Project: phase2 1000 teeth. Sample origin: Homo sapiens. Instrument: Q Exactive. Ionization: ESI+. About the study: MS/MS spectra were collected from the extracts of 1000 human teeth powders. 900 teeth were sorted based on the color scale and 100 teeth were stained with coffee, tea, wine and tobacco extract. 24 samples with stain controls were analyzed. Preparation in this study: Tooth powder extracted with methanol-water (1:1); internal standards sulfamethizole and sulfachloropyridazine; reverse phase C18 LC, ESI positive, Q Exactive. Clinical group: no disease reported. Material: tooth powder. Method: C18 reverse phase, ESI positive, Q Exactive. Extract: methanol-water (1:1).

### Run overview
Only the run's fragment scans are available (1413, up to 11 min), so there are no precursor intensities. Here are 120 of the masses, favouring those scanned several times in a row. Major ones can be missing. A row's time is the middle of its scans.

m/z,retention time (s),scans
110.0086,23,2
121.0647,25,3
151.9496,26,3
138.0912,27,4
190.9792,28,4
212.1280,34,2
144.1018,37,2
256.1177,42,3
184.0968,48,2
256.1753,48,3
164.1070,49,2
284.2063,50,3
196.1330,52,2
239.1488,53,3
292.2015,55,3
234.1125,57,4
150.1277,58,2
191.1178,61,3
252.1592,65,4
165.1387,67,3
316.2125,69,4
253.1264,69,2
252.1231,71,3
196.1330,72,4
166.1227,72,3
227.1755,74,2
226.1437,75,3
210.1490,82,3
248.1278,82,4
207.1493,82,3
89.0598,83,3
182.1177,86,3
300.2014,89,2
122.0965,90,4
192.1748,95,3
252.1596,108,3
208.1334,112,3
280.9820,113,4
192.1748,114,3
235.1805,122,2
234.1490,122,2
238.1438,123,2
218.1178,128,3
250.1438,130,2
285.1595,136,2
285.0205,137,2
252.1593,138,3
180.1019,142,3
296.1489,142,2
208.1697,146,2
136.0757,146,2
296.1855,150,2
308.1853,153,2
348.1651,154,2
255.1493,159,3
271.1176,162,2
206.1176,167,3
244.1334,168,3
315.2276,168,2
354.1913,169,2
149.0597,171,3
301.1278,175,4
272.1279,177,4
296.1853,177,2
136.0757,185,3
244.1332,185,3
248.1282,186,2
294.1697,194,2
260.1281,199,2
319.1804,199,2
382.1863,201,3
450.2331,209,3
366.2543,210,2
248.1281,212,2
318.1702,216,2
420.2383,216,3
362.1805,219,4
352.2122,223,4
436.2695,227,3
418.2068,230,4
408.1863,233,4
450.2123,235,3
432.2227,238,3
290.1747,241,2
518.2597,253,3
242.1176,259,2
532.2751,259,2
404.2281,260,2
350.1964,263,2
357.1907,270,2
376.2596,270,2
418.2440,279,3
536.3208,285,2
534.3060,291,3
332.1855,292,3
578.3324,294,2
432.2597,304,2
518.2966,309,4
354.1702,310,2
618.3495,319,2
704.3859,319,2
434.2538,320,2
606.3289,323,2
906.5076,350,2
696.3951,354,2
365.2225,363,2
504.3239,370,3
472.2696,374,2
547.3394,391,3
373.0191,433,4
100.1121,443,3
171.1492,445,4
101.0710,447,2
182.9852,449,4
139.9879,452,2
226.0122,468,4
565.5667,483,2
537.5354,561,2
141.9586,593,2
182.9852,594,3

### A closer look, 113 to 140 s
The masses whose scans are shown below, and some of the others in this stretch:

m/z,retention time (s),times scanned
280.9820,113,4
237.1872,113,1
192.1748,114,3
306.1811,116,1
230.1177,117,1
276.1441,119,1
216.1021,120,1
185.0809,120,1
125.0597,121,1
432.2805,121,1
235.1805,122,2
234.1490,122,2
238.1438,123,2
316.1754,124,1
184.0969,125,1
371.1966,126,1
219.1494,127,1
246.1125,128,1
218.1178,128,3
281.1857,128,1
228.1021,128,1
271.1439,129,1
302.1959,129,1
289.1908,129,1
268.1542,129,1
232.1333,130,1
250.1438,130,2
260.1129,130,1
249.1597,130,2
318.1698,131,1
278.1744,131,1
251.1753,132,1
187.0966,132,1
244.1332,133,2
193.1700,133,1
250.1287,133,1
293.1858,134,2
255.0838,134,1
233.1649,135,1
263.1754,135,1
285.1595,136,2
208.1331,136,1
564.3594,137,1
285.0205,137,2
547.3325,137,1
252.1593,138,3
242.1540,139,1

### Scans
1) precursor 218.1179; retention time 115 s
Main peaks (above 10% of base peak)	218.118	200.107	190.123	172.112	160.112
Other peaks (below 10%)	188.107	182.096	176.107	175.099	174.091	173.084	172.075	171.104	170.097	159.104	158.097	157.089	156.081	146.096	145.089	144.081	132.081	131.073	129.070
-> Ion C13H16NO2+, likely [M+H]+ of C13H15NO2; structure open.
Chance of each structure for C13H15NO2 [M+H]+:
  0.08 CN1C(=CC=O)C(C)(CO)c2ccccc21 (in silico)
  0.04 2-(2-hydroxyethyl)-7-methyl-1H-isoquinoline-1-carbaldehyde, Cc1ccc2c(c1)C(C=O)N(CCO)C=C2
  0.88 something else
Fragment ions:
  129.070: C10H9+ loss of C3H7NO2
  131.073: C9H9N+•
  132.081: C9H10N+ loss of C4H6O2
  144.081: C10H10N+ loss of C3H6O2
  145.089: C10H11N+•
  146.096: C10H12N+ loss of C3H4O2
  156.081: C11H10N+ loss of C2H6O2
  157.089: C11H11N+•
  158.097: C11H12N+ loss of C2H4O2
  160.112: C11H14N+ loss of C2H2O2
  170.097: C12H12N+ loss of CH4O2
  172.112: C12H14N+ loss of CH2O2
  173.084: C11H11NO+•
  174.091: C11H12NO+ loss of C2H4O
  176.107: C11H14NO+ loss of C2H2O
  182.096: C13H12N+ loss of 2 H2O
  188.107: C12H14NO+ loss of CH2O
  190.123: C12H16NO+ loss of CO
  200.107: C13H14NO+ loss of H2O
  218.118: precursor

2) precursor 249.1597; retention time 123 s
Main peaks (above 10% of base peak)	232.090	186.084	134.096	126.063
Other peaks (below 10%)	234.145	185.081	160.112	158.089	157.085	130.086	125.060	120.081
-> Tentative composition C14H21N2O2+.
Fragment ions:
  125.060: C7H9O2+
  134.096: C9H12N+

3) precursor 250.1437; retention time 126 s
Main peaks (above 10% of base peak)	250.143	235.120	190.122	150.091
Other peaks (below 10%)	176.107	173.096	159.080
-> Composition C14H20NO3+; not identified further.
Fragment ions:
  150.091: C9H12NO+
  176.107: C11H14NO+ loss of C3H6O2
  190.122: C12H16NO+ loss of C2H4O2
  235.120: C13H17NO3+•
  250.143: precursor

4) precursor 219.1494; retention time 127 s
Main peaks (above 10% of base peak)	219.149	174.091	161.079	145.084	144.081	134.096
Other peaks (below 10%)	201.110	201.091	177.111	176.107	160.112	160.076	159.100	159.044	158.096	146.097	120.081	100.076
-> Ion C13H19N2O+, likely [M+H]+ of C13H18N2O; structure open.
Fragment ions:
  120.081: C8H10N+ loss of C5H9NO
  134.096: C9H12N+ loss of C4H7NO
  144.081: C10H10N+ loss of C3H9NO
  146.097: C10H12N+ loss of C3H7NO
  160.076: C10H10NO+ loss of C3H9N
  174.091: C11H12NO+ loss of C2H7N
  219.149: precursor

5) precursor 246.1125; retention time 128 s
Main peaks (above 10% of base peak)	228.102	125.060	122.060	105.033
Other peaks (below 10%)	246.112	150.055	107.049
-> Composition C14H16NO3+; not identified further.
Fragment ions:
  105.033: C7H5O+
  107.049: C7H7O+
  122.060: C7H8NO+
  125.060: C7H9O2+
  150.055: C8H8NO2+ loss of C6H8O
  228.102: C14H14NO2+ loss of H2O
  246.112: precursor

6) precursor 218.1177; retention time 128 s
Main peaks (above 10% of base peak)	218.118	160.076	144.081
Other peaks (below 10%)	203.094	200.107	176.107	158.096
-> Composition C13H16NO2+; not identified further.
Fragment ions:
  144.081: C10H10N+ loss of C3H6O2
  158.096: C11H12N+ loss of C2H4O2
  160.076: C10H10NO+ loss of C3H6O
  200.107: C13H14NO+ loss of H2O
  218.118: precursor

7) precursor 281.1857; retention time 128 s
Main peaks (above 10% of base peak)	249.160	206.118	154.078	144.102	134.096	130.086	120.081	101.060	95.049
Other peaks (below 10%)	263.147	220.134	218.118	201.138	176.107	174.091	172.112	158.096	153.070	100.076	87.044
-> Tentative composition C15H25N2O3+.
Fragment ions:
  95.049: C6H7O+
  101.060: C5H9O2+
  120.081: C8H10N+
  130.086: C6H12NO2+
  134.096: C9H12N+
  144.102: C7H14NO2+
  153.070: C12H9+
  154.078: C12H10+•
  176.107: C11H14NO+
  206.118: C12H16NO2+ loss of C3H9NO
  220.134: C13H18NO2+ loss of C2H7NO
  249.160: C14H21N2O2+ loss of CH4O

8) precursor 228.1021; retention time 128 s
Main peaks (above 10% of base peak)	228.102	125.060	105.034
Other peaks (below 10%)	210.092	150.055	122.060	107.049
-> Composition C14H14NO2+; not identified further.
Fragment ions:
  105.034: C7H5O+
  107.049: C7H7O+
  125.060: C7H9O2+
  150.055: C8H8NO2+ loss of C6H6
  228.102: precursor

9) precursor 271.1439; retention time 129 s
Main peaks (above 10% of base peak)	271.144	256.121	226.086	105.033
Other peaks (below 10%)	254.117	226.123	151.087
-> Ion C16H19N2O2+, likely [M+H]+ of C16H18N2O2; structure open.
Fragment ions:
  105.033: C7H5O+
  151.087: C8H11N2O+
  226.086: C14H12NO2+ loss of C2H7N
  254.117: C16H16NO2+ loss of NH3
  256.121: C15H16N2O2+•
  271.144: precursor

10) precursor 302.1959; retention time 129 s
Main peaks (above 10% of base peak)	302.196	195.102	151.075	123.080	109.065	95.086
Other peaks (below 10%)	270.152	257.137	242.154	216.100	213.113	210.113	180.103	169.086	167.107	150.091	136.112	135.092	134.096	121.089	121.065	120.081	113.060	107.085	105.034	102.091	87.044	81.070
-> Tentative formulas, best first: C15H28NO5+ 0.88. The first would be C15H27NO5 as [M+H]+. Under C15H28NO5+: fragments: 213.113 C11H17O4+, 169.086 C9H13O3+, 167.107 C10H15O2+, 151.075 C9H11O2+, 150.091 C9H12NO+, 136.112 C9H14N+, 134.096 C9H12N+, 123.080 C8H11O+, 121.065 C8H9O+, 120.081 C8H10N+, 113.060 C6H9O2+, 109.065 C7H9O+, 107.085 C8H11+, 105.034 C7H5O+, 102.091 C5H12NO+, 95.086 C7H11+, 87.044 C4H7O2+, 81.070 C6H9+.

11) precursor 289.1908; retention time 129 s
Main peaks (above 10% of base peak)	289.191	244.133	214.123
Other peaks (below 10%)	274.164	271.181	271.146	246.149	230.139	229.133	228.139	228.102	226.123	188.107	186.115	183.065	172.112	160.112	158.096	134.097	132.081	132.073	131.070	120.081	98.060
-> Ion C17H25N2O2+, likely [M+H]+ of C17H24N2O2; structure open.
Chance of each structure for C17H24N2O2 [M+H]+:
  0.15 C=CC1C2Cc3[nH]c(=O)ccc3C1(N(C)C)CC(CO)C2
  0.08 CC1CC2Cc3[nH]c(=O)ccc3C(N(C)C)(C1)C2C1CO1 (in silico)
  0.04 C=CC1C2Cc3nc(O)ccc3C1(N(C)C)C(O)C(C)C2 (in silico)
  0.04 C=CC1C2(O)Cc3[nH]c(=O)ccc3C1(N(C)C)CC(C)C2 (in silico)
  0.69 something else
Fragment ions:
  134.097: C9H12N+
  172.112: C12H14N+
  188.107: C12H14NO+
  214.123: C14H16NO+ loss of C3H9NO
  226.123: C15H16NO+
  229.133: C14H17N2O+ loss of C3H8O
  244.133: C15H18NO2+ loss of C2H7N
  246.149: C15H20NO2+ loss of C2H5N
  271.181: C17H23N2O+ loss of H2O
  289.191: precursor

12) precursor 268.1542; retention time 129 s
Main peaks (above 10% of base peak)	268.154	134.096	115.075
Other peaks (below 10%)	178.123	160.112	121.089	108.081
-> Tentative composition C14H22NO4+.
Fragment ions:
  115.075: C6H11O2+
  134.096: C9H12N+
  178.123: C11H16NO+ loss of C3H6O3
  268.154: precursor

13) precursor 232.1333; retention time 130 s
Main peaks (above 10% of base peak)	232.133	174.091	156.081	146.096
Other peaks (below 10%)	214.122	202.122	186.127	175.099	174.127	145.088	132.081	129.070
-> Composition C14H18NO2+; not identified further.
Fragment ions:
  129.070: C10H9+
  146.096: C10H12N+ loss of C4H6O2
  156.081: C11H10N+ loss of C3H8O2
  174.091: C11H12NO+ loss of C3H6O
  202.122: C13H16NO+ loss of CH2O
  214.122: C14H16NO+ loss of H2O
  232.133: precursor

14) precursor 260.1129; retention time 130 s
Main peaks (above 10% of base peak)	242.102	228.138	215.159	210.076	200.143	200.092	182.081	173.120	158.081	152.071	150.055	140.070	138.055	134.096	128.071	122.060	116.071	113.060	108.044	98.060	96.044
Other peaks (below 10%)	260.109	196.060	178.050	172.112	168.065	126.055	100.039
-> Composition C11H18NO6+; not identified further.
Fragment ions:
  96.044: C5H6NO+
  98.060: C5H8NO+
  100.039: C4H6NO2+
  108.044: C6H6NO+
  113.060: C6H9O2+
  116.071: C5H10NO2+
  122.060: C7H8NO+
  126.055: C6H8NO2+
  128.071: C6H10NO2+
  134.096: C9H12N+
  138.055: C7H8NO2+
  140.070: C7H10NO2+
  150.055: C8H8NO2+
  152.071: C8H10NO2+
  158.081: C7H12NO3+
  168.065: C8H10NO3+ loss of C3H8O3
  178.050: C9H8NO3+
  182.081: C9H12NO3+ loss of C2H6O3
  196.060: C9H10NO4+
  200.092: C9H14NO4+ loss of C2H4O2
  210.076: C10H12NO4+
  242.102: C11H16NO5+ loss of H2O

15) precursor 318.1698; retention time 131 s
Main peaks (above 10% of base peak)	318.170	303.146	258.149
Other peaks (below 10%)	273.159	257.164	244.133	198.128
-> Composition C18H24NO4+; not identified further.
Fragment ions:
  198.128: C14H16N+
  244.133: C15H18NO2+ loss of C3H6O2
  258.149: C16H20NO2+ loss of C2H4O2
  303.146: C17H21NO4+•
  318.170: precursor

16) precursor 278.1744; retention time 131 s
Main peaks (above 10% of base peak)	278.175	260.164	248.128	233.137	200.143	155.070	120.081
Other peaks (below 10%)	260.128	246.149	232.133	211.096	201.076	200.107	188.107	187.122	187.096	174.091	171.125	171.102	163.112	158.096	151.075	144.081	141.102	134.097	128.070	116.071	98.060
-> Ion C16H24NO3+, likely [M+H]+ of C16H23NO3; structure open.
Fragment ions:
  98.060: C5H8NO+
  116.071: C5H10NO2+
  120.081: C8H10N+
  128.070: C6H10NO2+
  134.097: C9H12N+
  144.081: C10H10N+
  151.075: C9H11O2+
  155.070: C8H11O3+
  158.096: C11H12N+
  163.112: C11H15O+
  171.102: C9H15O3+
  174.091: C11H12NO+
  188.107: C12H14NO+ loss of C4H10O2
  200.107: C13H14NO+
  200.143: C14H18N+ loss of C2H6O3
  232.133: C14H18NO2+ loss of C2H6O
  246.149: C15H20NO2+ loss of CH4O
  248.128: C14H18NO3+ loss of C2H6
  260.164: C16H22NO2+ loss of H2O
  278.175: precursor

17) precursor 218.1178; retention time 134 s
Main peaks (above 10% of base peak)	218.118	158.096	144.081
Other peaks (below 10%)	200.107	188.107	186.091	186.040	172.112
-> Composition C13H16NO2+; not identified further.
Fragment ions:
  144.081: C10H10N+ loss of C3H6O2
  158.096: C11H12N+ loss of C2H4O2
  186.091: C12H12NO+ loss of CH4O
  188.107: C12H14NO+ loss of CH2O
  200.107: C13H14NO+ loss of H2O
  218.118: precursor

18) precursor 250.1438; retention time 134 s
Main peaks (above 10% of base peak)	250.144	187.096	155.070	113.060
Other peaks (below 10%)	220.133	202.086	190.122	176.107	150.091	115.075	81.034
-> Composition C14H20NO3+; not identified further.
Fragment ions:
  81.034: C5H5O+
  113.060: C6H9O2+
  115.075: C6H11O2+
  150.091: C9H12NO+
  155.070: C8H11O3+ loss of C6H9N
  202.086: C12H12NO2+
  250.144: precursor

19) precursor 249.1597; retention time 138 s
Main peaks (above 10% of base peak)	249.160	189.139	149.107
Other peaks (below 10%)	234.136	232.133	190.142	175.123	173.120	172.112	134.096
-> Ion C14H21N2O2+, likely [M+H]+ of C14H20N2O2; structure open.
Fragment ions:
  149.107: C9H13N2+
  175.123: C11H15N2+ loss of C3H6O2
  189.139: C12H17N2+ loss of C2H4O2
  232.133: C14H18NO2+ loss of NH3
  249.160: precursor

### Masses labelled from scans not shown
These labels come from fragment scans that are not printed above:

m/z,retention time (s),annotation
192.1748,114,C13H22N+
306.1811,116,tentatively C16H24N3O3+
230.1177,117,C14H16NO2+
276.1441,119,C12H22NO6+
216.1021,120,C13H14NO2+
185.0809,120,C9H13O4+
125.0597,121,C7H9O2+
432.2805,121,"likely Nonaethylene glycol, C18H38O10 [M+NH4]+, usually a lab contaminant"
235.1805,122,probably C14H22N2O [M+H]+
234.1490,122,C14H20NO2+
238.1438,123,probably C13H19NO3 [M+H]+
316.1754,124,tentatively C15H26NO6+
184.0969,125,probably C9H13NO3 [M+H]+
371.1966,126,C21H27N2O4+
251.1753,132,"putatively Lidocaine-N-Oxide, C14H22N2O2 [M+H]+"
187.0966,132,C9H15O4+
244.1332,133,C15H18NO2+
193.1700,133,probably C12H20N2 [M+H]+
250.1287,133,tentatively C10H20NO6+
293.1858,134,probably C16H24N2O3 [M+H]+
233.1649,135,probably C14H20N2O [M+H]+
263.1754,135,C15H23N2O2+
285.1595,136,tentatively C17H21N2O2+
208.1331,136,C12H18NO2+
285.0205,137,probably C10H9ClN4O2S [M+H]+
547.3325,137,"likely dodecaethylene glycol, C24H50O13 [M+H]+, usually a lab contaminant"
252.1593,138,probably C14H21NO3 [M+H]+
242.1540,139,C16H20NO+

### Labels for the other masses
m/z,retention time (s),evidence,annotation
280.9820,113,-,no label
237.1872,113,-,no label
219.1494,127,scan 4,probably C13H18N2O [M+H]+
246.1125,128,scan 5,C14H16NO3+
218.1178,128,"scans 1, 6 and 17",probably C13H15NO2 [M+H]+
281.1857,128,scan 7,tentatively C15H25N2O3+
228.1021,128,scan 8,C14H14NO2+
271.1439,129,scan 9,probably C16H18N2O2 [M+H]+
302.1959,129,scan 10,no label
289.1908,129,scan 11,probably C17H24N2O2 [M+H]+
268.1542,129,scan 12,tentatively C14H22NO4+
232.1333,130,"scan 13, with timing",probably [M+H-NH3]+ of the molecule that gives 249.1597 (C14H20N2O2)
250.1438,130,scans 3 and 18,C14H20NO3+
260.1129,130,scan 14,C11H18NO6+
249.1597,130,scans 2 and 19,probably C14H20N2O2 [M+H]+
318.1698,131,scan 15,C18H24NO4+
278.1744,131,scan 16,probably C16H23NO3 [M+H]+
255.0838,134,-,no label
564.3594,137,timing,"probably [M+NH4]+ of the molecule that gives 547.3325 (likely dodecaethylene glycol), usually a lab contaminant"

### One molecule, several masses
- At 130 s, 2 masses probably come from one molecule, C14H20N2O2: 249.1597 [M+H]+ and 232.1333 [M+H-NH3]+.
- At 137 s, 2 masses probably come from one molecule, likely dodecaethylene glycol (C24H50O13), usually a lab contaminant: 547.3325 [M+H]+ and 564.3594 [M+NH4]+.